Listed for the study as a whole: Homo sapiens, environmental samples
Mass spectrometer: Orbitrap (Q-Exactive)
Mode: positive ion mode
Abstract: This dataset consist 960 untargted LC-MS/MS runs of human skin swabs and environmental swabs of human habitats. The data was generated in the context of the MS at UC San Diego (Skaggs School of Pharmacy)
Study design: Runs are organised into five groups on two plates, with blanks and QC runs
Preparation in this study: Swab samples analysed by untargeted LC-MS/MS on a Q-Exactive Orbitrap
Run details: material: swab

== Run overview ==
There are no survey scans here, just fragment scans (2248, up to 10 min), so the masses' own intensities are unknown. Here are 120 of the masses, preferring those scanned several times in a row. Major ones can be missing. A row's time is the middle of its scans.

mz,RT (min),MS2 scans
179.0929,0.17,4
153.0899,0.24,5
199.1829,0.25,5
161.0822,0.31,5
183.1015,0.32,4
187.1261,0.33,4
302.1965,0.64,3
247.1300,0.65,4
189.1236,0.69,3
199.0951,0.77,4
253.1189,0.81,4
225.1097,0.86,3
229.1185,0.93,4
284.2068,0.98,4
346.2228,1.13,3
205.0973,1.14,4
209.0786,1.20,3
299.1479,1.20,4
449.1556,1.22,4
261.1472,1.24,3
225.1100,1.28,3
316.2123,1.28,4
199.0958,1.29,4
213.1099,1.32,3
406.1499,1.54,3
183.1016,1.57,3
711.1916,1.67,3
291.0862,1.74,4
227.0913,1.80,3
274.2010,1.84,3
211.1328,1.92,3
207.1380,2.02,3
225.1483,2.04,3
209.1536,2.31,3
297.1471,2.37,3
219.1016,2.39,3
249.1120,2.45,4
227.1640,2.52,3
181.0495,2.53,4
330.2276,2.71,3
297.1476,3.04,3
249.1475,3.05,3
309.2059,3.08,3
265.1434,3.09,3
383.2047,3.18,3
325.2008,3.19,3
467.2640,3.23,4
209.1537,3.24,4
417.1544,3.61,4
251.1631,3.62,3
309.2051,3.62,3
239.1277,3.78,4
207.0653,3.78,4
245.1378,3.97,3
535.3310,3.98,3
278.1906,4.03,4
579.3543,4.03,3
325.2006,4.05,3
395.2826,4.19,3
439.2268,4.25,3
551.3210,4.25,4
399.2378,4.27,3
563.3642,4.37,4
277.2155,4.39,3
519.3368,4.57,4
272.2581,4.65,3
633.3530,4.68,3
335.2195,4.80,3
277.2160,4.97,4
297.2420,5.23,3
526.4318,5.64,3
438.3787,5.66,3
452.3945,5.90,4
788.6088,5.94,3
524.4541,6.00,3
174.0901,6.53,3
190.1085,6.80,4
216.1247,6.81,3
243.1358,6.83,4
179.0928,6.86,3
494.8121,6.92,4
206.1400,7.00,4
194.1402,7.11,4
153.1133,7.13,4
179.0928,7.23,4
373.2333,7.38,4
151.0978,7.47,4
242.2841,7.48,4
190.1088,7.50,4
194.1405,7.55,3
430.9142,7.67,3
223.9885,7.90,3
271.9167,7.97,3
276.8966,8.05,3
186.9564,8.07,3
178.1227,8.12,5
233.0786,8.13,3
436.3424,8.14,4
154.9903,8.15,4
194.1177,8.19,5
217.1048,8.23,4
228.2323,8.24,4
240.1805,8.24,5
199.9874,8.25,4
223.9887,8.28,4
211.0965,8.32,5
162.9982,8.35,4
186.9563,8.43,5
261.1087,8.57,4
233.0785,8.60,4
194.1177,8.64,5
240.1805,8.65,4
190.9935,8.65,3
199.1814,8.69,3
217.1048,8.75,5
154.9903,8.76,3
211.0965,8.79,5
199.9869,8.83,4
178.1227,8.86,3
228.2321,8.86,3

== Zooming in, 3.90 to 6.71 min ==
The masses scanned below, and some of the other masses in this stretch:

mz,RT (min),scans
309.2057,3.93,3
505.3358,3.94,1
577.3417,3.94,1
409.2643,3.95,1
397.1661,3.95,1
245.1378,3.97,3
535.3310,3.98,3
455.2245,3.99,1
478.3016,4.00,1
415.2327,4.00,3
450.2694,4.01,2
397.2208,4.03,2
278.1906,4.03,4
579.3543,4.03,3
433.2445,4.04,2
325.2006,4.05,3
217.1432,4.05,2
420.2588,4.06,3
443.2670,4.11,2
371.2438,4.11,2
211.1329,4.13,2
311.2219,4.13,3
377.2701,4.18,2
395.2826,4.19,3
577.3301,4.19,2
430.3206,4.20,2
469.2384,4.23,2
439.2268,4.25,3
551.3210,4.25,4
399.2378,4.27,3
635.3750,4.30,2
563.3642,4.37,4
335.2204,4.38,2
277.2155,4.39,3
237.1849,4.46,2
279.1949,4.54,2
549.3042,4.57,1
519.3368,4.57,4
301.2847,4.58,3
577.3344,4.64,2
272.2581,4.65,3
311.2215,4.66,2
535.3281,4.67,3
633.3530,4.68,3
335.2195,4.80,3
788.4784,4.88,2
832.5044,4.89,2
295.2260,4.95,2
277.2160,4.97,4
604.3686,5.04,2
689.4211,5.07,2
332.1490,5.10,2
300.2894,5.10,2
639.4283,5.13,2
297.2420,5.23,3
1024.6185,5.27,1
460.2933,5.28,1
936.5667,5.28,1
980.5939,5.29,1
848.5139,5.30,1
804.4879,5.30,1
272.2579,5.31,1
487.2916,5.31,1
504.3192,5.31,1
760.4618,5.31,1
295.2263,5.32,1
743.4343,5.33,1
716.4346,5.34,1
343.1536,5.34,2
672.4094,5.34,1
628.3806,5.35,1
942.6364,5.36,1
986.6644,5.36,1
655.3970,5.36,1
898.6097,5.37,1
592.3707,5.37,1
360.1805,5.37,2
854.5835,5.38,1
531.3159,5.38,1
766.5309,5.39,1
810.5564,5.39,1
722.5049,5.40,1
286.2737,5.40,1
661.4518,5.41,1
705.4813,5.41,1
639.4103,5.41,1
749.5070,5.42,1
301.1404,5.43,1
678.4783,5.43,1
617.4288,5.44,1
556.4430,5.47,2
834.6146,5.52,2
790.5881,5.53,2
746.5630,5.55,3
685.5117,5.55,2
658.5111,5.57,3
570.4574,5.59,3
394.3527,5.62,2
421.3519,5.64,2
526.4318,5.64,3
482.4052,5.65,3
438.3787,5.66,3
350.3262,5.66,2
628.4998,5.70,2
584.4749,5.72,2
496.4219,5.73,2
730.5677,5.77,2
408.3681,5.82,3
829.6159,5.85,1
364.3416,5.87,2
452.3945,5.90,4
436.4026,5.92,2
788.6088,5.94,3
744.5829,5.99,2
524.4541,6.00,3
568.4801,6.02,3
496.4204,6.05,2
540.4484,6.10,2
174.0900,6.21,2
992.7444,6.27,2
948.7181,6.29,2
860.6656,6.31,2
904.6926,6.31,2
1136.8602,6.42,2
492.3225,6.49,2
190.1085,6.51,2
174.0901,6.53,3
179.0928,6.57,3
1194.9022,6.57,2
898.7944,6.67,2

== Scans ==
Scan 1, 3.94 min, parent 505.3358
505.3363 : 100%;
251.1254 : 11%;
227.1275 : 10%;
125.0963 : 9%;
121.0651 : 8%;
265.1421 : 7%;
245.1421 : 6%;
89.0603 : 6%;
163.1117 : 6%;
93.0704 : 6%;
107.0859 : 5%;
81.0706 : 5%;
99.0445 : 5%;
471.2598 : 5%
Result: Ion C24H50NaO9+, likely [M+Na]+ of C24H50O9; structure open. Another ion of the same compound would help confirm this.
Annotated peaks:
  505.3363 = precursor
  227.1275 = C12H19O4+
  163.1117 = C11H15O+
  121.0651 = C8H9O+
  107.0859 = C8H11+
  99.0445 = C5H7O2+
  93.0704 = C7H9+
  89.0603 = C4H9O2+
  81.0706 = C6H9+

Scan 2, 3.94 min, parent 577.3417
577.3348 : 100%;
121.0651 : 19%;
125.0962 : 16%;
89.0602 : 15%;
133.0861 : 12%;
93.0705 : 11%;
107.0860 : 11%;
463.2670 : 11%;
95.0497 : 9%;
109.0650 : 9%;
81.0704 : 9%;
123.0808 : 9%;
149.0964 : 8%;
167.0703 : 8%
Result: By mass alone: 149.0964 C10H13O+, 133.0861 C6H13O3+, 121.0651 C8H9O+, 109.0650 C7H9O+, 107.0860 C8H11+, 95.0497 C6H7O+, 93.0705 C7H9+, 89.0602 C4H9O2+, 81.0704 C6H9+. Candidate ion formulas, none certain: C25H53O14+, score 0.12. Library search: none.

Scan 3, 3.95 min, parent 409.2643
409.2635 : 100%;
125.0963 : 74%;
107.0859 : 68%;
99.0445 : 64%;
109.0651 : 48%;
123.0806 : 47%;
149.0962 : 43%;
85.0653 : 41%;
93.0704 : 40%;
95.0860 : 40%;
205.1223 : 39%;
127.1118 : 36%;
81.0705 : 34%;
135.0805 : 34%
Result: By mass alone: 149.0962 C10H13O+, 127.1118 C8H15O+, 109.0651 C7H9O+, 107.0859 C8H11+, 99.0445 C5H7O2+, 95.0860 C7H11+, 93.0704 C7H9+, 85.0653 C5H9O+, 81.0705 C6H9+. No formula scored well. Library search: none.

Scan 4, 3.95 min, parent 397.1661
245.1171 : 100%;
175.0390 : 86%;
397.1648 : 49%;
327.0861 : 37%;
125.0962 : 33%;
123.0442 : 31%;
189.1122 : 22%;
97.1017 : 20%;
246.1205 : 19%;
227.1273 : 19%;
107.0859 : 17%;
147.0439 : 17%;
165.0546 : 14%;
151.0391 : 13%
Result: Best ion formula, uncertain: C23H25O6+.
Annotated peaks:
  397.1648 = precursor
  327.0861 = C18H15O6+ (loss of C5H10)
  245.1171 = C15H17O3+ (loss of C8H8O3)
  227.1273 = C12H19O4+ (loss of C11H6O2)
  189.1122 = C9H17O4+
  175.0390 = C10H7O3+
  165.0546 = C9H9O3+
  151.0391 = C8H7O3+
  147.0439 = C9H7O2+
  123.0442 = C7H7O2+
  107.0859 = C8H11+
  97.1017 = C7H13+

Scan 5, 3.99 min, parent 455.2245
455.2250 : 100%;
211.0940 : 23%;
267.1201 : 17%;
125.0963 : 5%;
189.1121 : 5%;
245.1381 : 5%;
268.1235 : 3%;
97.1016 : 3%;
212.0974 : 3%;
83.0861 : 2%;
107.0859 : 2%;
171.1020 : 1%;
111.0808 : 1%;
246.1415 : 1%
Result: Best ion formula, uncertain: C21H36NaO9+.
Annotated peaks:
  455.2250 = precursor
  267.1201 = C12H20NaO5+ (loss of C9H16O4)
  245.1381 = C12H21O5+
  211.0940 = C9H16NaO4+
  189.1121 = C9H17O4+
  171.1020 = C9H15O3+
  111.0808 = C7H11O+
  107.0859 = C8H11+
  97.1016 = C7H13+
  83.0861 = C6H11+

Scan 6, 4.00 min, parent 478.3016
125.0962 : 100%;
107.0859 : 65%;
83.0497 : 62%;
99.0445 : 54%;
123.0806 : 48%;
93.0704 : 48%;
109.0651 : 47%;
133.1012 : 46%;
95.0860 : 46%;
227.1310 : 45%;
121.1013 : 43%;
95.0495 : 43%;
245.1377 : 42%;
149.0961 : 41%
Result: Candidate ion formulas, none certain: C23H44NO9+, score 0.71. If C23H44NO9+: assigned ions: 245.1377 C12H21O5+, 149.0961 C10H13O+, 133.1012 C10H13+, 121.1013 C9H13+, 109.0651 C7H9O+, 107.0859 C8H11+, 99.0445 C5H7O2+, 95.0860 C7H11+, 95.0495 C6H7O+, 93.0704 C7H9+, 83.0497 C5H7O+. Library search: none. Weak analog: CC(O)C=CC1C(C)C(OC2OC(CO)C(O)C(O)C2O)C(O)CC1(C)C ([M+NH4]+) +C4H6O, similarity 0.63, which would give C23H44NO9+.

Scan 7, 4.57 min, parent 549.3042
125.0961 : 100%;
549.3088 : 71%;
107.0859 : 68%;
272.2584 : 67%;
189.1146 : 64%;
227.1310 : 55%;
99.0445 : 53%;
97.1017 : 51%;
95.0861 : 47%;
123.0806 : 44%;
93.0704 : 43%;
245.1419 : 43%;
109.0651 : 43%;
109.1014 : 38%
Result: Best ion formula, uncertain: C28H46NaO9+. Another ion of the same compound would help confirm this.
Annotated peaks:
  549.3088 = precursor
  109.1014 = C8H13+
  109.0651 = C7H9O+
  107.0859 = C8H11+
  99.0445 = C5H7O2+
  97.1017 = C7H13+
  95.0861 = C7H11+
  93.0704 = C7H9+

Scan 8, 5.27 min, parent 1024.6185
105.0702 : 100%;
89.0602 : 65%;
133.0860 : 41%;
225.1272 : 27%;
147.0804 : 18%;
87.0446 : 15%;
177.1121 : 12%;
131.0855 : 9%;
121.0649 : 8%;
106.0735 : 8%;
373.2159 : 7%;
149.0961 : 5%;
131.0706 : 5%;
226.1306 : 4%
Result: By mass alone: 149.0961 C10H13O+, 133.0860 C6H13O3+, 131.0855 C10H11+, 121.0649 C8H9O+, 105.0702 C8H9+, 89.0602 C4H9O2+, 87.0446 C4H7O2+. No formula scored well. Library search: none.

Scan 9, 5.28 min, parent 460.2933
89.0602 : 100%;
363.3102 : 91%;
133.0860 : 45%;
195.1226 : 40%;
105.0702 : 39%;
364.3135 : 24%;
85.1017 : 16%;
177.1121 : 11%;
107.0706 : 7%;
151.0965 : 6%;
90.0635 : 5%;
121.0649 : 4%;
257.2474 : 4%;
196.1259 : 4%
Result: Tentatively CCCCCCCCCCCCOCCOCCOCCOCCOS(=O)(=O)O or a related isomer (C20H42O8S, [M+NH4]+). A better scan would help confirm this.
Annotated peaks:
  363.3102 = C20H43O5+ (loss of H3NO3S)
  257.2474 = C16H33O2+
  195.1226 = C8H19O5+
  177.1121 = C8H17O4+
  151.0965 = C6H15O4+
  133.0860 = C6H13O3+
  121.0649 = C8H9O+
  107.0706 = C4H11O3+
  105.0702 = C8H9+
  89.0602 = C4H9O2+
  85.1017 = C6H13+

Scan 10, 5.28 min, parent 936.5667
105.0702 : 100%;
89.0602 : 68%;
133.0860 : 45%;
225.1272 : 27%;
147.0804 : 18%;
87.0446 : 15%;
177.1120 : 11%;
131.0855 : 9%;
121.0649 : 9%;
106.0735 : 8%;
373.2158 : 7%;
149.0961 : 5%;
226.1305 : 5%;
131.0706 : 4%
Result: Best ion formula, uncertain: C50H82NO15+.
Annotated peaks:
  373.2158 = C26H29O2+
  225.1272 = C16H17O+
  177.1120 = C8H17O4+
  149.0961 = C10H13O+
  147.0804 = C10H11O+
  133.0860 = C6H13O3+
  131.0855 = C10H11+
  131.0706 = C6H11O3+
  121.0649 = C8H9O+
  105.0702 = C8H9+
  89.0602 = C4H9O2+
  87.0446 = C4H7O2+

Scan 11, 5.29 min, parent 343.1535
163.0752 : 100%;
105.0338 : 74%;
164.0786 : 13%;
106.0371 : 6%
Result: [M+H]+ of C20H22O5; best candidate, uncertain: Di(propylene glycol) dibenzoate, CC(COCC(C)OC(=O)c1ccccc1)OC(=O)c1ccccc1. Class: Benzene and substituted derivatives.
Structure candidates for C20H22O5 [M+H]+, most likely first:
  Di(propylene glycol) dibenzoate, CC(COCC(C)OC(=O)c1ccccc1)OC(=O)c1ccccc1 0.61
  2-(2-benzoyloxypropoxy)propyl benzoate, CC(COC(=O)c1ccccc1)OCC(C)OC(=O)c1ccccc1 0.11
  3-(3-benzoyloxypropoxy)propyl benzoate, O=C(OCCCOCCCOC(=O)c1ccccc1)c1ccccc1 0.10
  2-(1-benzoyloxypropan-2-yloxy)propyl benzoate, CC(COC(=O)c1ccccc1)OC(C)COC(=O)c1ccccc1 0.09
  none of these 0.09
Annotated peaks:
  163.0752 = C10H11O2+ (loss of C10H12O3)
  105.0338 = C7H5O+

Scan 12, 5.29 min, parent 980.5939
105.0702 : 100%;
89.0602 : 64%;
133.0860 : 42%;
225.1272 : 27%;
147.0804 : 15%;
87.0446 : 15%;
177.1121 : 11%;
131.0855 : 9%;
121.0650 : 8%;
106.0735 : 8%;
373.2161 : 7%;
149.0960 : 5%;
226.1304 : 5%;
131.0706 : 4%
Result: By mass alone: 133.0860 C6H13O3+, 131.0855 C10H11+, 121.0650 C8H9O+, 105.0702 C8H9+, 89.0602 C4H9O2+, 87.0446 C4H7O2+. No formula scored well. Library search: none.

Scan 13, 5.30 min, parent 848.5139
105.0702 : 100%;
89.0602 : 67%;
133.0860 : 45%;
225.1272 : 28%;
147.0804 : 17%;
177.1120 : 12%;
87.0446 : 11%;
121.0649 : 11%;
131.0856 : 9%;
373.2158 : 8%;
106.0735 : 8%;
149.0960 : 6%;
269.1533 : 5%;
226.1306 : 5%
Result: Best ion formula, uncertain: C46H74NO13+.
Annotated peaks:
  373.2158 = C26H29O2+
  269.1533 = C18H21O2+
  225.1272 = C16H17O+
  149.0960 = C10H13O+
  147.0804 = C10H11O+
  131.0856 = C10H11+
  121.0649 = C8H9O+
  105.0702 = C8H9+
  87.0446 = C4H7O2+

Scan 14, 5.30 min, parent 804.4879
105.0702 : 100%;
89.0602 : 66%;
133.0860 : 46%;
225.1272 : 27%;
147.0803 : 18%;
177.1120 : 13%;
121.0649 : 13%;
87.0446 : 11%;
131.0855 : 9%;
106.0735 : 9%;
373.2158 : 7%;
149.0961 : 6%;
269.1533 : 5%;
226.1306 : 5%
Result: Ion C44H70NO12+, likely [M+NH4]+ of C44H66O12; structure open.
Annotated peaks:
  373.2158 = C26H29O2+
  269.1533 = C18H21O2+
  225.1272 = C16H17O+
  149.0961 = C10H13O+
  147.0803 = C10H11O+
  131.0855 = C10H11+
  121.0649 = C8H9O+
  105.0702 = C8H9+
  87.0446 = C4H7O2+

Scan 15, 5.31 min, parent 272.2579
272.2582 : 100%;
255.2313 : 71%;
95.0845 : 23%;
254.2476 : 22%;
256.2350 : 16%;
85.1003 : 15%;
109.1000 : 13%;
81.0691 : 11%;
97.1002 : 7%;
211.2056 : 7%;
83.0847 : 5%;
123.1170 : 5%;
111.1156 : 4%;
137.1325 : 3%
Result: Best ion formula, uncertain: C16H34NO2+. A better scan would help confirm this.
Annotated peaks:
  272.2582 = precursor
  255.2313 = C16H31O2+ (loss of NH3)
  254.2476 = C16H32NO+ (loss of H2O)
  211.2056 = C14H27O+ (loss of C2H7NO)
  137.1325 = C10H17+
  123.1170 = C9H15+
  85.1003 = C6H13+ (loss of C10H21NO2)
  83.0847 = C6H11+ (loss of C10H23NO2)
  81.0691 = C6H9+

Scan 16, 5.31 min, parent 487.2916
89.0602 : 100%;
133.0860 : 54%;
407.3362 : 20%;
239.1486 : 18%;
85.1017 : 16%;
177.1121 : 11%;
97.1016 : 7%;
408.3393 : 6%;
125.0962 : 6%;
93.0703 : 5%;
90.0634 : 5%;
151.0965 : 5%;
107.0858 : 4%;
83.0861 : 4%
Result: Tentatively C12-alkyl-5-ethoxy-sulfate, CCCCCCCCCCCCOCCOCCOCCOCCOCCOS(=O)(=O)O or a related isomer (C22H46O9S, [M+H]+). Class: Organic sulfuric acids and derivatives.
Annotated peaks:
  407.3362 = C22H47O6+ (loss of SO3)
  239.1486 = C10H23O6+
  177.1121 = C8H17O4+
  151.0965 = C6H15O4+
  133.0860 = C6H13O3+
  107.0858 = C8H11+
  97.1016 = C7H13+
  93.0703 = C7H9+
  89.0602 = C4H9O2+
  85.1017 = C6H13+

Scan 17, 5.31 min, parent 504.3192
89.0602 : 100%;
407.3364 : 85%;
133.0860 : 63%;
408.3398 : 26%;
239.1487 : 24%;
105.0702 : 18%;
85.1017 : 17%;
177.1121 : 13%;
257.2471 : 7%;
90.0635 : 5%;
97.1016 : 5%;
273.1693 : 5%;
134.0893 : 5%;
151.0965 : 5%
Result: Elutes with scan 16, and the two masses fit one molecule, C22H46O9S, as [M+H]+ there and [M+NH4]+ here. Likely C12-alkyl-5-ethoxy-sulfate, CCCCCCCCCCCCOCCOCCOCCOCCOCCOS(=O)(=O)O or a close isomer (C22H46O9S, [M+NH4]+).
Annotated peaks:
  407.3364 = C22H47O6+ (loss of H3NO3S)
  273.1693 = C14H25O5+
  257.2471 = C16H33O2+
  239.1487 = C10H23O6+
  177.1121 = C8H17O4+
  151.0965 = C6H15O4+
  133.0860 = C6H13O3+
  105.0702 = C8H9+
  97.1016 = C7H13+
  89.0602 = C4H9O2+
  85.1017 = C6H13+

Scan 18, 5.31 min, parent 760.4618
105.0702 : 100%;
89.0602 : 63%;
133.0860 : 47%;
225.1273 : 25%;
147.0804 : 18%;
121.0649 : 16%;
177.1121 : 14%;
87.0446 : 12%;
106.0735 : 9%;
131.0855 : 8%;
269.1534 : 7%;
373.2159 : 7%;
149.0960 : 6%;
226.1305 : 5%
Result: By mass alone: 149.0960 C10H13O+, 133.0860 C6H13O3+, 131.0855 C10H11+, 121.0649 C8H9O+, 105.0702 C8H9+, 89.0602 C4H9O2+, 87.0446 C4H7O2+. No formula scored well. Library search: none.

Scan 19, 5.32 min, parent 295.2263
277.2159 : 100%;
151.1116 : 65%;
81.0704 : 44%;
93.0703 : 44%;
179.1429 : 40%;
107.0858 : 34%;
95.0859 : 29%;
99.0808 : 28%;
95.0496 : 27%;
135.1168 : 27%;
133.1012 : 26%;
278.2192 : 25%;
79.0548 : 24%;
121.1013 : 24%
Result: A weak lead: FA 18:3;O, C18H30O3, [M+H]+.
Annotated peaks:
  277.2159 = C18H29O2+ (loss of H2O)
  179.1429 = C12H19O+ (loss of C6H12O2)
  151.1116 = C10H15O+ (loss of C8H16O2)
  135.1168 = C10H15+ (loss of C8H16O3)
  133.1012 = C10H13+ (loss of C8H18O3)
  121.1013 = C9H13+ (loss of C9H18O3)
  107.0858 = C8H11+ (loss of C10H20O3)
  99.0808 = C6H11O+ (loss of C12H20O2)
  95.0859 = C7H11+
  95.0496 = C6H7O+
  93.0703 = C7H9+
  81.0704 = C6H9+
  79.0548 = C6H7+

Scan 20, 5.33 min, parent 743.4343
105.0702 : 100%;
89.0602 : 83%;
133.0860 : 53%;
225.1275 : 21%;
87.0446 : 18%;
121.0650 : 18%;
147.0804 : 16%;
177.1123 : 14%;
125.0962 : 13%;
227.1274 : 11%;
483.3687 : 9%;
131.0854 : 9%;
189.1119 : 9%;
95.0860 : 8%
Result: Best ion formula, uncertain: C37H68KO12+. Another ion of the same compound would help confirm this.
Annotated peaks:
  483.3687 = C28H51O6+
  227.1274 = C12H19O4+
  225.1275 = C16H17O+
  189.1119 = C9H17O4+
  177.1123 = C8H17O4+
  147.0804 = C10H11O+
  133.0860 = C6H13O3+
  131.0854 = C10H11+
  121.0650 = C8H9O+
  105.0702 = C8H9+
  95.0860 = C7H11+
  89.0602 = C4H9O2+
  87.0446 = C4H7O2+

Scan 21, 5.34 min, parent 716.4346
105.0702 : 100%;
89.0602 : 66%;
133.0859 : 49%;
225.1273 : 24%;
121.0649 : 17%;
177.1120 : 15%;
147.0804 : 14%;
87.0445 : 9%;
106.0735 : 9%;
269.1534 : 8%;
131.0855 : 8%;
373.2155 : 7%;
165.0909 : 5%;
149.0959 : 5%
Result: Best ion formula, uncertain: C40H62NO10+.
Annotated peaks:
  373.2155 = C26H29O2+
  269.1534 = C18H21O2+
  225.1273 = C16H17O+
  165.0909 = C10H13O2+
  149.0959 = C10H13O+
  147.0804 = C10H11O+
  131.0855 = C10H11+
  121.0649 = C8H9O+
  105.0702 = C8H9+
  87.0445 = C4H7O2+

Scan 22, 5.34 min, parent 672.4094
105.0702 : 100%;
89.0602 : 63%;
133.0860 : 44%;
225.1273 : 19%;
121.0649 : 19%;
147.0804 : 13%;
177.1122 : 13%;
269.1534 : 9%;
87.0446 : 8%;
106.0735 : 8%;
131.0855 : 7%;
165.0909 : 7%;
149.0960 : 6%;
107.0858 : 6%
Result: By mass alone: 149.0960 C10H13O+, 133.0860 C6H13O3+, 131.0855 C10H11+, 121.0649 C8H9O+, 107.0858 C8H11+, 105.0702 C8H9+, 89.0602 C4H9O2+, 87.0446 C4H7O2+. Candidate ion formulas, none certain: C38H58NO9+, score 0.39. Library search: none.

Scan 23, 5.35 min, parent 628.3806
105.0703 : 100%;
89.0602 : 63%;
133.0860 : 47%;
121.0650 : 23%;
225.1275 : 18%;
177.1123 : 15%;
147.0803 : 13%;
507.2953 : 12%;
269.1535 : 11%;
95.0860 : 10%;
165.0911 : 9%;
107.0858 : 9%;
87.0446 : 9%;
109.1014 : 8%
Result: By mass alone: 133.0860 C6H13O3+, 121.0650 C8H9O+, 109.1014 C8H13+, 107.0858 C8H11+, 105.0703 C8H9+, 95.0860 C7H11+, 89.0602 C4H9O2+, 87.0446 C4H7O2+. Candidate ion formulas, none certain: C31H54N3O10+, score 0.41. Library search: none.

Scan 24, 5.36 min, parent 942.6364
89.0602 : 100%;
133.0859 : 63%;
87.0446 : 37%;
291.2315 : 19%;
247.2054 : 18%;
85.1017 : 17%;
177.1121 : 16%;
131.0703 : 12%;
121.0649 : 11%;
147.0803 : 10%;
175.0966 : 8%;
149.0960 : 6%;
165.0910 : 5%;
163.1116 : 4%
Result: Tentatively CCCCCCCCCc1ccc(OCCOCCOCCOCCOCCOCCOCCOCCOCCOCCOCCOCCOCCOCCOCCOCCO)cc1 or a related isomer (C47H88O17, [M+NH4]+).
Structure candidates for C47H88O17 [M+NH4]+, most likely first:
  CCCCCCCCCc1ccc(OCCOCCOCCOCCOCCOCCOCCOCCOCCOCCOCCOCCOCCOCCOCCOCCO)cc1 0.22
  none of these 0.78
Annotated peaks:
  291.2315 = C19H31O2+
  247.2054 = C17H27O+
  177.1121 = C8H17O4+
  175.0966 = C8H15O4+
  165.0910 = C10H13O2+
  163.1116 = C11H15O+
  149.0960 = C10H13O+
  147.0803 = C10H11O+
  133.0859 = C6H13O3+
  131.0703 = C6H11O3+
  121.0649 = C8H9O+
  89.0602 = C4H9O2+
  87.0446 = C4H7O2+
  85.1017 = C6H13+

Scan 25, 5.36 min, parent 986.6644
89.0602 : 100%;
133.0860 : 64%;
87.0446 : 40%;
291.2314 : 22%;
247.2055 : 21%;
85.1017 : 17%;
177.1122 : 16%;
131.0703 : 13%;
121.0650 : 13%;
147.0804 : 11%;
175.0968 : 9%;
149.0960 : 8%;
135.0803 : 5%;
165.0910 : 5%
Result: [M+NH4]+ of C49H92O18; best candidate, uncertain: CCCCCCCCCc1ccc(OCCOCCOCCOCCOCCOCCOCCOCCOCCOCCOCCOCCOCCOCCOCCOCCOCCO)cc1.
Structure candidates for C49H92O18 [M+NH4]+, most likely first:
  CCCCCCCCCc1ccc(OCCOCCOCCOCCOCCOCCOCCOCCOCCOCCOCCOCCOCCOCCOCCOCCOCCO)cc1 0.60
  none of these 0.40
Annotated peaks:
  291.2314 = C19H31O2+
  247.2055 = C17H27O+
  177.1122 = C8H17O4+
  175.0968 = C8H15O4+
  165.0910 = C10H13O2+
  149.0960 = C10H13O+
  147.0804 = C10H11O+
  133.0860 = C6H13O3+
  131.0703 = C6H11O3+
  121.0650 = C8H9O+
  89.0602 = C4H9O2+
  87.0446 = C4H7O2+
  85.1017 = C6H13+

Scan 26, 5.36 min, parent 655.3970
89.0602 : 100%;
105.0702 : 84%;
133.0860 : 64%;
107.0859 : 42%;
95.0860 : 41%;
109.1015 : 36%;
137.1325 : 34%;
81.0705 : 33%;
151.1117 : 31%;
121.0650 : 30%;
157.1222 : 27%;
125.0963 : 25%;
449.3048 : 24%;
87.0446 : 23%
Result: By mass alone: 157.1222 C9H17O2+, 151.1117 C10H15O+, 137.1325 C10H17+, 133.0860 C6H13O3+, 121.0650 C8H9O+, 109.1015 C8H13+, 107.0859 C8H11+, 105.0702 C8H9+, 95.0860 C7H11+, 89.0602 C4H9O2+, 87.0446 C4H7O2+, 81.0705 C6H9+. Candidate ion formulas, none certain: C35H60O9P+, score 0.39. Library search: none.

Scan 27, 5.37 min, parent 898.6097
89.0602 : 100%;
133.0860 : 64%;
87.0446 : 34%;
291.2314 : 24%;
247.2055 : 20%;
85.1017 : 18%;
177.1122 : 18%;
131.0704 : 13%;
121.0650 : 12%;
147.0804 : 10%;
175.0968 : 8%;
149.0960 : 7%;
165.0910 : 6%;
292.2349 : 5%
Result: Tentatively CCCCCCCCCc1ccc(OCCOCCOCCOCCOCCOCCOCCOCCOCCOCCOCCOCCOCCOCCOCCO)cc1 or a related isomer (C45H84O16, [M+NH4]+).
Structure candidates for C45H84O16 [M+NH4]+, most likely first:
  CCCCCCCCCc1ccc(OCCOCCOCCOCCOCCOCCOCCOCCOCCOCCOCCOCCOCCOCCOCCO)cc1 0.39
  CCC(C)CCC(CC)c1ccc(OCCOCCOCCOCCOCCOCCOCCOCCOCCOCCOCCOCCOCCOCCOCCO)cc1 0.04
  none of these 0.57
Annotated peaks:
  291.2314 = C19H31O2+
  247.2055 = C17H27O+
  177.1122 = C8H17O4+
  175.0968 = C8H15O4+
  165.0910 = C10H13O2+
  149.0960 = C10H13O+
  147.0804 = C10H11O+
  133.0860 = C6H13O3+
  131.0704 = C6H11O3+
  121.0650 = C8H9O+
  89.0602 = C4H9O2+
  87.0446 = C4H7O2+
  85.1017 = C6H13+

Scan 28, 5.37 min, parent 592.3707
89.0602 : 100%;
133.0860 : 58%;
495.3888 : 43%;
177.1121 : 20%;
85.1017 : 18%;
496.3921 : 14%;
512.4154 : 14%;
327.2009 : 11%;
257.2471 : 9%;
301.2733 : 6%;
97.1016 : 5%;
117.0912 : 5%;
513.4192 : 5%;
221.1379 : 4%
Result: Tentatively CCCCCCCCCCCCOCCOCCOCCOCCOCCOCCOCCOS(=O)(=O)O or a related isomer (C26H54O11S, [M+NH4]+).
Annotated peaks:
  495.3888 = C26H55O8+ (loss of H3NO3S)
  327.2009 = C14H31O8+
  301.2733 = C18H37O3+
  257.2471 = C16H33O2+
  221.1379 = C10H21O5+
  177.1121 = C8H17O4+
  133.0860 = C6H13O3+
  117.0912 = C6H13O2+
  97.1016 = C7H13+
  89.0602 = C4H9O2+
  85.1017 = C6H13+

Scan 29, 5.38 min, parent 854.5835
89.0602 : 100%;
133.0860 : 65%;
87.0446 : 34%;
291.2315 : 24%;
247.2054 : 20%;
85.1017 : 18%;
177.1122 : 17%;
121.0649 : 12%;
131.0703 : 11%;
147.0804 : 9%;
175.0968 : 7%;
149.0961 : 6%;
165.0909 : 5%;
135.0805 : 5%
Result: Tentatively CCCCCCCCCc1ccc(OCCOCCOCCOCCOCCOCCOCCOCCOCCOCCOCCOCCOCCOCCO)cc1 or a related isomer (C43H80O15, [M+NH4]+).
Structure candidates for C43H80O15 [M+NH4]+, most likely first:
  CCCCCCCCCc1ccc(OCCOCCOCCOCCOCCOCCOCCOCCOCCOCCOCCOCCOCCOCCO)cc1 0.33
  CCC(C)CCC(CC)c1ccc(OCCOCCOCCOCCOCCOCCOCCOCCOCCOCCOCCOCCOCCOCCO)cc1 0.06
  CCCCCCC(C)(C)c1ccc(OCCOCCOCCOCCOCCOCCOCCOCCOCCOCCOCCOCCOCCOCCO)cc1 0.04
  none of these 0.57
Annotated peaks:
  291.2315 = C19H31O2+
  247.2054 = C17H27O+
  177.1122 = C8H17O4+
  175.0968 = C8H15O4+
  165.0909 = C10H13O2+
  149.0961 = C10H13O+
  147.0804 = C10H11O+
  133.0860 = C6H13O3+
  131.0703 = C6H11O3+
  121.0649 = C8H9O+
  89.0602 = C4H9O2+
  87.0446 = C4H7O2+
  85.1017 = C6H13+

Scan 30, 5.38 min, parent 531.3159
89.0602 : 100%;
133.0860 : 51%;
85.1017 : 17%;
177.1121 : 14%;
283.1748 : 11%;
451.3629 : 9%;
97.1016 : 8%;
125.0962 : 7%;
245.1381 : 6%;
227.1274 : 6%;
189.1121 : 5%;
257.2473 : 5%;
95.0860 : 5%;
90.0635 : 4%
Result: Best ion formula, uncertain: C27H47O10+.
Annotated peaks:
  283.1748 = C12H27O7+
  257.2473 = C16H33O2+
  245.1381 = C12H21O5+
  227.1274 = C12H19O4+
  189.1121 = C9H17O4+
  177.1121 = C8H17O4+
  133.0860 = C6H13O3+
  97.1016 = C7H13+
  95.0860 = C7H11+
  89.0602 = C4H9O2+
  85.1017 = C6H13+

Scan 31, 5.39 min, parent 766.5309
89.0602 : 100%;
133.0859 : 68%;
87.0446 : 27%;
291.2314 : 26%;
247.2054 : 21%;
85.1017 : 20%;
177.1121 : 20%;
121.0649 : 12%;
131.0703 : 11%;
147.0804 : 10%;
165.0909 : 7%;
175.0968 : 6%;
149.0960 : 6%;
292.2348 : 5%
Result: Tentatively CCCCCCCCCc1ccc(OCCOCCOCCOCCOCCOCCOCCOCCOCCOCCOCCOCCO)cc1 or a related isomer (C39H72O13, [M+NH4]+).
Structure candidates for C39H72O13 [M+NH4]+, most likely first:
  CCCCCCCCCc1ccc(OCCOCCOCCOCCOCCOCCOCCOCCOCCOCCOCCOCCO)cc1 0.33
  CCCCCCC(C)(C)c1ccc(OCCOCCOCCOCCOCCOCCOCCOCCOCCOCCOCCOCCO)cc1 0.04
  none of these 0.63
Annotated peaks:
  291.2314 = C19H31O2+
  247.2054 = C17H27O+
  177.1121 = C8H17O4+
  175.0968 = C8H15O4+
  165.0909 = C10H13O2+
  149.0960 = C10H13O+
  147.0804 = C10H11O+
  133.0859 = C6H13O3+
  131.0703 = C6H11O3+
  121.0649 = C8H9O+
  89.0602 = C4H9O2+
  87.0446 = C4H7O2+
  85.1017 = C6H13+

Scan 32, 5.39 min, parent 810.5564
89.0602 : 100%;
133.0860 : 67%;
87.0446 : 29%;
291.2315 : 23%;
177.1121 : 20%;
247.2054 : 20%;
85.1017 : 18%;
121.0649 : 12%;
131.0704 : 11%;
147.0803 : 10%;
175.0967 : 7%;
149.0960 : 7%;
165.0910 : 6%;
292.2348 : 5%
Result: Tentatively CCCCCCCCCc1ccc(OCCOCCOCCOCCOCCOCCOCCOCCOCCOCCOCCOCCOCCO)cc1 or a related isomer (C41H76O14, [M+NH4]+).
Structure candidates for C41H76O14 [M+NH4]+, most likely first:
  CCCCCCCCCc1ccc(OCCOCCOCCOCCOCCOCCOCCOCCOCCOCCOCCOCCOCCO)cc1 0.23
  CCCCCCC(C)(C)c1ccc(OCCOCCOCCOCCOCCOCCOCCOCCOCCOCCOCCOCCOCCO)cc1 0.05
  CCC(C)CCC(CC)c1ccc(OCCOCCOCCOCCOCCOCCOCCOCCOCCOCCOCCOCCOCCO)cc1 0.05
  CCCCCC(C)(CC)c1ccc(OCCOCCOCCOCCOCCOCCOCCOCCOCCOCCOCCOCCOCCO)cc1 0.03
  none of these 0.64
Annotated peaks:
  291.2315 = C19H31O2+
  247.2054 = C17H27O+
  177.1121 = C8H17O4+
  175.0967 = C8H15O4+
  165.0910 = C10H13O2+
  149.0960 = C10H13O+
  147.0803 = C10H11O+
  133.0860 = C6H13O3+
  131.0704 = C6H11O3+
  121.0649 = C8H9O+
  89.0602 = C4H9O2+
  87.0446 = C4H7O2+
  85.1017 = C6H13+

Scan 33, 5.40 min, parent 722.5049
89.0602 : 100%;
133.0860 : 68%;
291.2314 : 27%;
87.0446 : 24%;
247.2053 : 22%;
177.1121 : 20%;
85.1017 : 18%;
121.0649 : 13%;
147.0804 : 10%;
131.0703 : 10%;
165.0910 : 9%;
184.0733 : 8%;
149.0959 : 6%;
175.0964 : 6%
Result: Tentatively CCCCCCCCCc1ccc(OCCOCCOCCOCCOCCOCCOCCOCCOCCOCCOCCO)cc1 or a related isomer (C37H68O12, [M+NH4]+).
Structure candidates for C37H68O12 [M+NH4]+, most likely first:
  CCCCCCCCCc1ccc(OCCOCCOCCOCCOCCOCCOCCOCCOCCOCCOCCO)cc1 0.34
  CCCCCCC(C)(C)c1ccc(OCCOCCOCCOCCOCCOCCOCCOCCOCCOCCOCCO)cc1 0.09
  CCC(C)CCC(CC)c1ccc(OCCOCCOCCOCCOCCOCCOCCOCCOCCOCCOCCO)cc1 0.04
  none of these 0.53
Annotated peaks:
  291.2314 = C19H31O2+
  247.2053 = C17H27O+
  177.1121 = C8H17O4+
  175.0964 = C8H15O4+
  165.0910 = C10H13O2+
  149.0959 = C10H13O+
  147.0804 = C10H11O+
  133.0860 = C6H13O3+
  131.0703 = C6H11O3+
  121.0649 = C8H9O+
  89.0602 = C4H9O2+
  87.0446 = C4H7O2+
  85.1017 = C6H13+

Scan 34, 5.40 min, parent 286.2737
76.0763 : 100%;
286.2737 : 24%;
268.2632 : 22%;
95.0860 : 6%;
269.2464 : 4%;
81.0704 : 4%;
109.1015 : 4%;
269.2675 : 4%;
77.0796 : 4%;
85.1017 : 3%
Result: Tentatively N-(2-hydroxypropyl)tetradecanamide, CCCCCCCCCCCCCC(=O)NCC(C)O or a related isomer (C17H35NO2, [M+H]+).
Annotated peaks:
  286.2737 = precursor
  268.2632 = C17H34NO+ (loss of H2O)
  95.0860 = C7H11+
  81.0704 = C6H9+
  76.0763 = C3H10NO+

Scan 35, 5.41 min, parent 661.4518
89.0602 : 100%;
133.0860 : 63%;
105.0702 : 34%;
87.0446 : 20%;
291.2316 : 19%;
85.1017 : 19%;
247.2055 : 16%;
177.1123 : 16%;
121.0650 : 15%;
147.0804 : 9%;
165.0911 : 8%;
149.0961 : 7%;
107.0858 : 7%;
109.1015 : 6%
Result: Tentatively CCCCCCCCCc1ccc(OCCOCCOCCOCCOCCOCCOCCOCCOCCOCCO)cc1 or a related isomer (C35H64O11, [M+H]+).
Structure candidates for C35H64O11 [M+H]+, most likely first:
  CCCCCCCCCc1ccc(OCCOCCOCCOCCOCCOCCOCCOCCOCCOCCO)cc1 0.28
  CC(C)C(C)CC(C)(C)c1ccc(OCCOCCOCCOCCOCCOCCOCCOCCOCCOCCO)cc1 0.07
  CCCCCCC(C)(C)c1ccc(OCCOCCOCCOCCOCCOCCOCCOCCOCCOCCO)cc1 0.03
  CCC(C)CCC(CC)c1ccc(OCCOCCOCCOCCOCCOCCOCCOCCOCCOCCO)cc1 0.03
  CC(C)CCCCCCc1ccc(OCCOCCOCCOCCOCCOCCOCCOCCOCCOCCO)cc1 0.03
  none of these 0.56
Annotated peaks:
  291.2316 = C19H31O2+
  247.2055 = C17H27O+
  177.1123 = C8H17O4+
  165.0911 = C10H13O2+
  149.0961 = C10H13O+
  147.0804 = C10H11O+
  133.0860 = C6H13O3+
  121.0650 = C8H9O+
  109.1015 = C8H13+
  107.0858 = C8H11+
  105.0702 = C8H9+
  89.0602 = C4H9O2+
  87.0446 = C4H7O2+
  85.1017 = C6H13+

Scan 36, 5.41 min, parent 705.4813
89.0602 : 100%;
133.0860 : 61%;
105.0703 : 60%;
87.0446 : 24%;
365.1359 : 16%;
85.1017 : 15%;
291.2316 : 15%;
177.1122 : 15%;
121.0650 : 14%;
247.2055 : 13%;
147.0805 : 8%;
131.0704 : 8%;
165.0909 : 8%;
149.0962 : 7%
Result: Tentatively CCCCCCCCCc1ccc(OCCOCCOCCOCCOCCOCCOCCOCCOCCOCCOCCO)cc1 or a related isomer (C37H68O12, [M+H]+).
Structure candidates for C37H68O12 [M+H]+, most likely first:
  CCCCCCCCCc1ccc(OCCOCCOCCOCCOCCOCCOCCOCCOCCOCCOCCO)cc1 0.38
  CCCCCCC(C)(C)c1ccc(OCCOCCOCCOCCOCCOCCOCCOCCOCCOCCOCCO)cc1 0.04
  CCC(C)CCC(CC)c1ccc(OCCOCCOCCOCCOCCOCCOCCOCCOCCOCCOCCO)cc1 0.03
  none of these 0.55
Annotated peaks:
  291.2316 = C19H31O2+
  247.2055 = C17H27O+
  177.1122 = C8H17O4+
  165.0909 = C10H13O2+
  149.0962 = C10H13O+
  147.0805 = C10H11O+
  133.0860 = C6H13O3+
  131.0704 = C6H11O3+
  121.0650 = C8H9O+
  105.0703 = C8H9+
  89.0602 = C4H9O2+
  87.0446 = C4H7O2+
  85.1017 = C6H13+

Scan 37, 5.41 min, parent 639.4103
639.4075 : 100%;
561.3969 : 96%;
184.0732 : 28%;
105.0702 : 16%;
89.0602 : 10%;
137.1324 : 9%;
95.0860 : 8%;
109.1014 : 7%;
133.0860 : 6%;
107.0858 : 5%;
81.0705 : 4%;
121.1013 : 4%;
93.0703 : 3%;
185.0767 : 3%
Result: Ion formula C33H60NaO10+; adduct and structure open. A better scan would help confirm this.

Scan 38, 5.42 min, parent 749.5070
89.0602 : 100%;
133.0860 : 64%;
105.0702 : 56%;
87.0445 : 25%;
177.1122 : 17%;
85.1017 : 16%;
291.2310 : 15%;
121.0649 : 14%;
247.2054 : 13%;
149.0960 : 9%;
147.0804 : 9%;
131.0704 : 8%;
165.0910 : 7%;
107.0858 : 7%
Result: Comes out with scan 31, and together they fit one molecule, C39H72O13, as [M+NH4]+ there and [M+H]+ here. Tentatively CCCCCCCCCc1ccc(OCCOCCOCCOCCOCCOCCOCCOCCOCCOCCOCCOCCO)cc1 or a related isomer (C39H72O13, [M+H]+).
Structure candidates for C39H72O13 [M+H]+, most likely first:
  CCCCCCCCCc1ccc(OCCOCCOCCOCCOCCOCCOCCOCCOCCOCCOCCOCCO)cc1 0.38
  none of these 0.62
Annotated peaks:
  291.2310 = C19H31O2+
  247.2054 = C17H27O+
  177.1122 = C8H17O4+
  165.0910 = C10H13O2+
  149.0960 = C10H13O+
  147.0804 = C10H11O+
  133.0860 = C6H13O3+
  131.0704 = C6H11O3+
  121.0649 = C8H9O+
  107.0858 = C8H11+
  105.0702 = C8H9+
  89.0602 = C4H9O2+
  87.0445 = C4H7O2+
  85.1017 = C6H13+

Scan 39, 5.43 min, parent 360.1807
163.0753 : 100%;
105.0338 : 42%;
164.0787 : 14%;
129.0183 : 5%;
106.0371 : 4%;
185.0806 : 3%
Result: Comes out with scan 11, and the two masses fit one molecule, C20H22O5, as [M+H]+ there and [M+NH4]+ here. [M+NH4]+ of C20H22O5; best candidate, uncertain: Di(propylene glycol) dibenzoate, CC(COCC(C)OC(=O)c1ccccc1)OC(=O)c1ccccc1. Class: Benzene and substituted derivatives.
Structure candidates for C20H22O5 [M+NH4]+, most likely first:
  Di(propylene glycol) dibenzoate, CC(COCC(C)OC(=O)c1ccccc1)OC(=O)c1ccccc1 0.63
  2-(2-benzoyloxypropoxy)propyl benzoate, CC(COC(=O)c1ccccc1)OCC(C)OC(=O)c1ccccc1 0.14
  2-(1-benzoyloxypropan-2-yloxy)propyl benzoate, CC(COC(=O)c1ccccc1)OC(C)COC(=O)c1ccccc1 0.06
  3-(3-benzoyloxypropoxy)propyl benzoate, O=C(OCCCOCCCOC(=O)c1ccccc1)c1ccccc1 0.04
  none of these 0.13
Annotated peaks:
  163.0753 = C10H11O2+ (loss of C10H15NO3)
  129.0183 = C5H5O4+
  105.0338 = C7H5O+

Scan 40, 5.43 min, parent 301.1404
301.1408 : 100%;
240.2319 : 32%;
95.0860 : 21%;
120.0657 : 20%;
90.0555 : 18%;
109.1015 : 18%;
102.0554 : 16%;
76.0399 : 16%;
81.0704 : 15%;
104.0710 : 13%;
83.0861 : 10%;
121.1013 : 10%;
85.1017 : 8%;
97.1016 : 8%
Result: Best ion formula, uncertain: C16H22NaO4+. A better scan would help confirm this.

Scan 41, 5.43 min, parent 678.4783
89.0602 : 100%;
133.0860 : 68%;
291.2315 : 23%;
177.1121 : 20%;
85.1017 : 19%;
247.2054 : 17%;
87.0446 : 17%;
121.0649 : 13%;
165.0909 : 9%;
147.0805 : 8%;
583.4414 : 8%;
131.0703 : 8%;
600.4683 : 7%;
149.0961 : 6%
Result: Appears at about the same time as scan 35, and together they fit one molecule, C35H64O11, as [M+H]+ there and [M+NH4]+ here. Tentatively CCCCCCCCCc1ccc(OCCOCCOCCOCCOCCOCCOCCOCCOCCOCCO)cc1 or a related isomer (C35H64O11, [M+NH4]+).
Structure candidates for C35H64O11 [M+NH4]+, most likely first:
  CCCCCCCCCc1ccc(OCCOCCOCCOCCOCCOCCOCCOCCOCCOCCO)cc1 0.18
  CCCCCCC(C)(C)c1ccc(OCCOCCOCCOCCOCCOCCOCCOCCOCCOCCO)cc1 0.14
  CC(C)CC(C)CC(C)c1ccc(OCCOCCOCCOCCOCCOCCOCCOCCOCCOCCO)cc1 0.06
  none of these 0.62
Annotated peaks:
  583.4414 = C30H63O10+ (loss of C5H5NO)
  291.2315 = C19H31O2+
  247.2054 = C17H27O+
  177.1121 = C8H17O4+
  165.0909 = C10H13O2+
  149.0961 = C10H13O+
  147.0805 = C10H11O+
  133.0860 = C6H13O3+
  131.0703 = C6H11O3+
  121.0649 = C8H9O+
  89.0602 = C4H9O2+
  87.0446 = C4H7O2+
  85.1017 = C6H13+

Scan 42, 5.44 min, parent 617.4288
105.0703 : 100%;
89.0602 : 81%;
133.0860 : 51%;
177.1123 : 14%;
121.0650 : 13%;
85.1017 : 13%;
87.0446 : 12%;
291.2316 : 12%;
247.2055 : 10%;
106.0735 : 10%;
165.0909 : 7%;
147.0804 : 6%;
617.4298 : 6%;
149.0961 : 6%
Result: Likely Nonoxynol-9, CCCCCCCCCc1ccc(OCCOCCOCCOCCOCCOCCOCCOCCOCCO)cc1 or a close isomer (C33H60O10, [M+H]+).
Structure candidates for C33H60O10 [M+H]+, most likely first:
  Nonoxynol-9, CCCCCCCCCc1ccc(OCCOCCOCCOCCOCCOCCOCCOCCOCCO)cc1 0.48
  CCC(C)CCC(CC)c1ccc(OCCOCCOCCOCCOCCOCCOCCOCCOCCO)cc1 0.10
  CCCCCCCCCc1ccccc1OCCOCCOCCOCCOCCOCCOCCOCCOCCO 0.06
  CCC(C)CC(C)(CC)c1ccc(OCCOCCOCCOCCOCCOCCOCCOCCOCCO)cc1 0.04
  none of these 0.32
Annotated peaks:
  617.4298 = precursor
  291.2316 = C19H31O2+
  247.2055 = C17H27O+
  177.1123 = C8H17O4+
  165.0909 = C10H13O2+
  149.0961 = C10H13O+
  147.0804 = C10H11O+
  133.0860 = C6H13O3+
  121.0650 = C8H9O+
  105.0703 = C8H9+
  89.0602 = C4H9O2+
  87.0446 = C4H7O2+
  85.1017 = C6H13+

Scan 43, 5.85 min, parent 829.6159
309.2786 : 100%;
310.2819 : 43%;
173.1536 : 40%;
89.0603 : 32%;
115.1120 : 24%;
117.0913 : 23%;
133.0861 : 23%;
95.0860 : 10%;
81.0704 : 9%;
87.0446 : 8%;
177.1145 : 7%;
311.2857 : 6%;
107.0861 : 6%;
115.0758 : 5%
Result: By mass alone: 133.0861 C6H13O3+, 117.0913 C6H13O2+, 115.1120 C7H15O+, 115.0758 C6H11O2+, 107.0861 C8H11+, 95.0860 C7H11+, 89.0603 C4H9O2+, 87.0446 C4H7O2+, 81.0704 C6H9+. No formula scored well. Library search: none.

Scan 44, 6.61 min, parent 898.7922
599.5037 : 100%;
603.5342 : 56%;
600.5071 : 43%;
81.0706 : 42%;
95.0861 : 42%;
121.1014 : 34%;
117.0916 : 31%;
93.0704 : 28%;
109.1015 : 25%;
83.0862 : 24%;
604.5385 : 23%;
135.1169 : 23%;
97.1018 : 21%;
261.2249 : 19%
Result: By mass alone: 135.1169 C10H15+, 121.1014 C9H13+, 117.0916 C6H13O2+, 109.1015 C8H13+, 97.1018 C7H13+, 95.0861 C7H11+, 93.0704 C7H9+, 83.0862 C6H11+, 81.0706 C6H9+. No formula scored well. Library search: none.

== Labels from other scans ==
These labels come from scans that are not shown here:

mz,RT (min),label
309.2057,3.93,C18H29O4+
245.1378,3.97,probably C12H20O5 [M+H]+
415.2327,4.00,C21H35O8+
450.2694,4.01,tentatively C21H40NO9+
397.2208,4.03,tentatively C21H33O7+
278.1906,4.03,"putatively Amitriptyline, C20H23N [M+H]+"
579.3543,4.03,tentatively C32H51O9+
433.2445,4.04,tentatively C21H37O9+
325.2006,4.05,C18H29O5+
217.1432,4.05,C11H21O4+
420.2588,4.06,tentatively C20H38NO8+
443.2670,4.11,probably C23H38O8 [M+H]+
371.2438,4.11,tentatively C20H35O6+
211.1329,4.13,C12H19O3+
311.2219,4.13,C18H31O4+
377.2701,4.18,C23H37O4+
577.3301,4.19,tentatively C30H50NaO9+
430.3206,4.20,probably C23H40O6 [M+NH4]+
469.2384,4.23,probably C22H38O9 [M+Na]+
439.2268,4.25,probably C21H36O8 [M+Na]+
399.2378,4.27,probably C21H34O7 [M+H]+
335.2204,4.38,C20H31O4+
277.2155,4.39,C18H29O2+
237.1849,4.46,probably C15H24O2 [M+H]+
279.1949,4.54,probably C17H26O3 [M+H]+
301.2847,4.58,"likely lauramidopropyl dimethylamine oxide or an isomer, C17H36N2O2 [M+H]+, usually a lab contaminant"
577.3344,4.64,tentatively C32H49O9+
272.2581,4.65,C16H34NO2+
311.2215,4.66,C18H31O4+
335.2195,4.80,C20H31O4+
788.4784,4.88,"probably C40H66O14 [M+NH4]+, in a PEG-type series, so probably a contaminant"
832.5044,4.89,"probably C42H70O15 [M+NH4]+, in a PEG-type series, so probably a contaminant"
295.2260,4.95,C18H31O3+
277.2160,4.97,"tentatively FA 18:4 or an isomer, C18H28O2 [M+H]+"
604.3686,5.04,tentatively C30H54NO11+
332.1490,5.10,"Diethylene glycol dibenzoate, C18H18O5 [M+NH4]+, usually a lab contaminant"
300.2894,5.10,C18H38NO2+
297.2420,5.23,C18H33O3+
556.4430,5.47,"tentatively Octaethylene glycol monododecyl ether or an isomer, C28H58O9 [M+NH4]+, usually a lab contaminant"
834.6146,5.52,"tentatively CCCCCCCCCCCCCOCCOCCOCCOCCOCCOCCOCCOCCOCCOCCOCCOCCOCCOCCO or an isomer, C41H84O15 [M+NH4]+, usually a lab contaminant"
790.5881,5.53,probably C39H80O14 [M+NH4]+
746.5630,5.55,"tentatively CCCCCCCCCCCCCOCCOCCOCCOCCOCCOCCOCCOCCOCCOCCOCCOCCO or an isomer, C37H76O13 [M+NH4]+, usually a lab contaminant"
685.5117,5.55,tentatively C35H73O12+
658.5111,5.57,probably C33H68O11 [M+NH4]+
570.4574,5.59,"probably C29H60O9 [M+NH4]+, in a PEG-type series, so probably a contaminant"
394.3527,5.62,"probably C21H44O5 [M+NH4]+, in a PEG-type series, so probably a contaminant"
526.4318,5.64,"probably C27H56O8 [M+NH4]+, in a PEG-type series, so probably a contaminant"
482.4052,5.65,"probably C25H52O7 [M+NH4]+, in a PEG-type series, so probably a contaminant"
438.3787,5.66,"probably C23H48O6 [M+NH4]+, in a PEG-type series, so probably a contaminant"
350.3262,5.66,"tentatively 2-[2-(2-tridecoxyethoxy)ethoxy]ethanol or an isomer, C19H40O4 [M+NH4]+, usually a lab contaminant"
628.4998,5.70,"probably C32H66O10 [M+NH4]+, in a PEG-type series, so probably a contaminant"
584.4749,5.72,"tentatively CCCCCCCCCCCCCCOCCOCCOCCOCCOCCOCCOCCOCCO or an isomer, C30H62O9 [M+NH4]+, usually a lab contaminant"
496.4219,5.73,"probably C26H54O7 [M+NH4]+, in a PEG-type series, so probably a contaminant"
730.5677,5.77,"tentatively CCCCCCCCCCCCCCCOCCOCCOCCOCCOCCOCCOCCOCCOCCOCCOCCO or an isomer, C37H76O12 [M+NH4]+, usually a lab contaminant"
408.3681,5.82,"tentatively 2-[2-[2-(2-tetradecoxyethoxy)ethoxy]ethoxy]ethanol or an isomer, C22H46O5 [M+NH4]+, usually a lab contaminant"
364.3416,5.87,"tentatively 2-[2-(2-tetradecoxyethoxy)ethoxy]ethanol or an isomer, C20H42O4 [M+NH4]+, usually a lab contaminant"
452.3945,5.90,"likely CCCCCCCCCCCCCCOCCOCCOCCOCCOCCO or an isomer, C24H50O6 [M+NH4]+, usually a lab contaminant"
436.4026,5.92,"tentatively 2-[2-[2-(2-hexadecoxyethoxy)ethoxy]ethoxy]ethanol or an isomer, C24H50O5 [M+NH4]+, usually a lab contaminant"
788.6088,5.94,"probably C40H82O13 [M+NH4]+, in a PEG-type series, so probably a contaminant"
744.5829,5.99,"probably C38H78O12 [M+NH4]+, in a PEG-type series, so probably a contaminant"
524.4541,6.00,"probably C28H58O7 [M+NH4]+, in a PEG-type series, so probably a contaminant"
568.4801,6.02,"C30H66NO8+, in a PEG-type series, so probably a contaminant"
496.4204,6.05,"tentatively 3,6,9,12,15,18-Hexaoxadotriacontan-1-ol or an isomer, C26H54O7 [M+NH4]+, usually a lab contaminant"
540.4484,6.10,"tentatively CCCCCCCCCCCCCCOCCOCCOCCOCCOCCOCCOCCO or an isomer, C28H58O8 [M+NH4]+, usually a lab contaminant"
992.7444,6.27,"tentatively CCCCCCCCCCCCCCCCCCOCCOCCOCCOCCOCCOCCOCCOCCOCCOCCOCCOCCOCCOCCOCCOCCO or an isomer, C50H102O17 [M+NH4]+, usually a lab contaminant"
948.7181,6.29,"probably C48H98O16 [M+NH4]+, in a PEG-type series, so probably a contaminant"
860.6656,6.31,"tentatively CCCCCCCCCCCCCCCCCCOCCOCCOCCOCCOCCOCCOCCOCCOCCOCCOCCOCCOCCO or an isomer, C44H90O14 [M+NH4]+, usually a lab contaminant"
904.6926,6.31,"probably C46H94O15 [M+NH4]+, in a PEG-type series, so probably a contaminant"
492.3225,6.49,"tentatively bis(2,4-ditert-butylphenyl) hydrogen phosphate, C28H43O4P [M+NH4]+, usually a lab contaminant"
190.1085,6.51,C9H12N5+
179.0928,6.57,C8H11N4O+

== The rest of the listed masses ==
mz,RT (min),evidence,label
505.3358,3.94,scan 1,probably C24H50O9 [M+Na]+
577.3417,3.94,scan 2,not assigned
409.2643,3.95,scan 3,not assigned
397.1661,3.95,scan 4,tentatively C23H25O6+
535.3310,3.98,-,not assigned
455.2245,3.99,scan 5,tentatively C21H36NaO9+
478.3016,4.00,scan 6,not assigned
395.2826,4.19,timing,probably [M+H-H2O]+ of the molecule that gives 430.3206 (C23H40O6)
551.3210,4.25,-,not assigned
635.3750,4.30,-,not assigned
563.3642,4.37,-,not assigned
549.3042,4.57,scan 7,tentatively C28H46NaO9+
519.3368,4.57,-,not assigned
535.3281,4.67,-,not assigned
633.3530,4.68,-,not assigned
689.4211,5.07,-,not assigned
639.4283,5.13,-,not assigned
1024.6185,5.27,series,"probably a PEG-type polymer or detergent, in a series 44.026 Da apart in neutral mass"
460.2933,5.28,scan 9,"tentatively CCCCCCCCCCCCOCCOCCOCCOCCOS(=O)(=O)O or an isomer, C20H42O8S [M+NH4]+, usually a lab contaminant"
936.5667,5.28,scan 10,"tentatively C50H82NO15+, in a PEG-type series, so probably a contaminant"
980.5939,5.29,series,"probably a PEG-type polymer or detergent, in a series 44.026 Da apart in neutral mass"
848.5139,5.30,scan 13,"tentatively C46H74NO13+, in a PEG-type series, so probably a contaminant"
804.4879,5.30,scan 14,"probably C44H66O12 [M+NH4]+, in a PEG-type series, so probably a contaminant"
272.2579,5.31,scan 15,tentatively C16H34NO2+
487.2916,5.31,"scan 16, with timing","probably [M+H]+ of the molecule that gives 504.3192 (likely C12-alkyl-5-ethoxy-sulfate or an isomer), usually a lab contaminant"
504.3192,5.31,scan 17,"likely C12-alkyl-5-ethoxy-sulfate or an isomer, C22H46O9S [M+NH4]+, usually a lab contaminant"
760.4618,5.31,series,"probably a PEG-type polymer or detergent, in a series 44.026 Da apart in neutral mass"
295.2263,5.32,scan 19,"tentatively FA 18:3;O, C18H30O3 [M+H]+"
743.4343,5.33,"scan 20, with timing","probably [M+K]+ of the molecule that gives 705.4813 (C37H68O12), usually a lab contaminant"
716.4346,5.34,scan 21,"tentatively C40H62NO10+, in a PEG-type series, so probably a contaminant"
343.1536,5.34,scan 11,"tentatively Di(propylene glycol) dibenzoate, C20H22O5 [M+H]+, usually a lab contaminant"
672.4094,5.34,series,"probably a PEG-type polymer or detergent, in a series 44.026 Da apart in neutral mass"
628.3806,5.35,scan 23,not assigned
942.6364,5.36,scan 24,"tentatively CCCCCCCCCc1ccc(OCCOCCOCCOCCOCCOCCOCCOCCOCCOCCOCCOCCOCCOCCOCCOCCO)cc1 or an isomer, C47H88O17 [M+NH4]+, usually a lab contaminant"
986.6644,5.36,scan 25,"tentatively CCCCCCCCCc1ccc(OCCOCCOCCOCCOCCOCCOCCOCCOCCOCCOCCOCCOCCOCCOCCOCCOCCO)cc1, C49H92O18 [M+NH4]+, usually a lab contaminant"
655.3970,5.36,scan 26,not assigned
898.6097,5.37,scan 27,"tentatively CCCCCCCCCc1ccc(OCCOCCOCCOCCOCCOCCOCCOCCOCCOCCOCCOCCOCCOCCOCCO)cc1 or an isomer, C45H84O16 [M+NH4]+, usually a lab contaminant"
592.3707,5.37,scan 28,"tentatively CCCCCCCCCCCCOCCOCCOCCOCCOCCOCCOCCOS(=O)(=O)O or an isomer, C26H54O11S [M+NH4]+, usually a lab contaminant"
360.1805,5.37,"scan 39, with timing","probably [M+NH4]+ of the molecule that gives 343.1536 (tentatively Di(propylene glycol) dibenzoate), usually a lab contaminant"
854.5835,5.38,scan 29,"tentatively CCCCCCCCCc1ccc(OCCOCCOCCOCCOCCOCCOCCOCCOCCOCCOCCOCCOCCOCCO)cc1 or an isomer, C43H80O15 [M+NH4]+, usually a lab contaminant"
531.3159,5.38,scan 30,tentatively C27H47O10+
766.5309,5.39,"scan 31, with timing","probably [M+NH4]+ of the molecule that gives 749.5070 (C39H72O13), usually a lab contaminant"
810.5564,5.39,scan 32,"tentatively CCCCCCCCCc1ccc(OCCOCCOCCOCCOCCOCCOCCOCCOCCOCCOCCOCCOCCO)cc1 or an isomer, C41H76O14 [M+NH4]+, usually a lab contaminant"
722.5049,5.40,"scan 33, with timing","probably [M+NH4]+ of the molecule that gives 705.4813 (C37H68O12), usually a lab contaminant"
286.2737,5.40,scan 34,"tentatively N-(2-hydroxypropyl)tetradecanamide or an isomer, C17H35NO2 [M+H]+, usually a lab contaminant"
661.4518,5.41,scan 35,"tentatively CCCCCCCCCc1ccc(OCCOCCOCCOCCOCCOCCOCCOCCOCCOCCO)cc1 or an isomer, C35H64O11 [M+H]+, usually a lab contaminant"
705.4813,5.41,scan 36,"tentatively CCCCCCCCCc1ccc(OCCOCCOCCOCCOCCOCCOCCOCCOCCOCCOCCO)cc1 or an isomer, C37H68O12 [M+H]+, usually a lab contaminant"
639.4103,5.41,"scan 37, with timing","probably [M+Na]+ of the molecule that gives 617.4288 (likely Nonoxynol-9 or an isomer), usually a lab contaminant"
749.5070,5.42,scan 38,"tentatively CCCCCCCCCc1ccc(OCCOCCOCCOCCOCCOCCOCCOCCOCCOCCOCCOCCO)cc1 or an isomer, C39H72O13 [M+H]+, usually a lab contaminant"
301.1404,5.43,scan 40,tentatively C16H22NaO4+
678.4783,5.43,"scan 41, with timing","probably [M+NH4]+ of the molecule that gives 661.4518 (C35H64O11), usually a lab contaminant"
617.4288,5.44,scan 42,"likely Nonoxynol-9 or an isomer, C33H60O10 [M+H]+, usually a lab contaminant"
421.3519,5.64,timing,"probably [M+H]+ of the molecule that gives 438.3787 (C23H48O6), in a PEG-type series, so probably a contaminant"
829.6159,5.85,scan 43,not assigned
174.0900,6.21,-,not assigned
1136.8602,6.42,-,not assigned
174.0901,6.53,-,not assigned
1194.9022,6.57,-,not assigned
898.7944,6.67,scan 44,not assigned

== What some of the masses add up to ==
- At 4.20 min, 2 masses probably come from one molecule, C23H40O6: 430.3206 [M+NH4]+ and 395.2826 [M+H-H2O]+.
- At 5.31 min, 2 masses probably come from one molecule, likely C12-alkyl-5-ethoxy-sulfate or an isomer (C22H46O9S), usually a lab contaminant: 504.3192 [M+NH4]+ and 487.2916 [M+H]+.
- At 5.34 min, 2 masses probably come from one molecule, tentatively Di(propylene glycol) dibenzoate (C20H22O5), usually a lab contaminant: 343.1536 [M+H]+ and 360.1805 [M+NH4]+.
- At 5.41 min, 2 masses probably come from one molecule, tentatively CCCCCCCCCc1ccc(OCCOCCOCCOCCOCCOCCOCCOCCOCCOCCO)cc1 or an isomer (C35H64O11), usually a lab contaminant: 661.4518 [M+H]+ and 678.4783 [M+NH4]+.
- At 5.41 min, 3 masses probably come from one molecule, tentatively CCCCCCCCCc1ccc(OCCOCCOCCOCCOCCOCCOCCOCCOCCOCCOCCO)cc1 or an isomer (C37H68O12), usually a lab contaminant: 705.4813 [M+H]+, 722.5049 [M+NH4]+ and 743.4343 [M+K]+.
- At 5.42 min, 2 masses probably come from one molecule, tentatively CCCCCCCCCc1ccc(OCCOCCOCCOCCOCCOCCOCCOCCOCCOCCOCCOCCO)cc1 or an isomer (C39H72O13), usually a lab contaminant: 749.5070 [M+H]+ and 766.5309 [M+NH4]+.
- At 5.44 min, 2 masses probably come from one molecule, likely Nonoxynol-9 or an isomer (C33H60O10), usually a lab contaminant: 617.4288 [M+H]+ and 639.4103 [M+Na]+.
- At 5.66 min, 2 masses probably come from one molecule, C23H48O6, in a PEG-type series, so probably a contaminant: 438.3787 [M+NH4]+ and 421.3519 [M+H]+.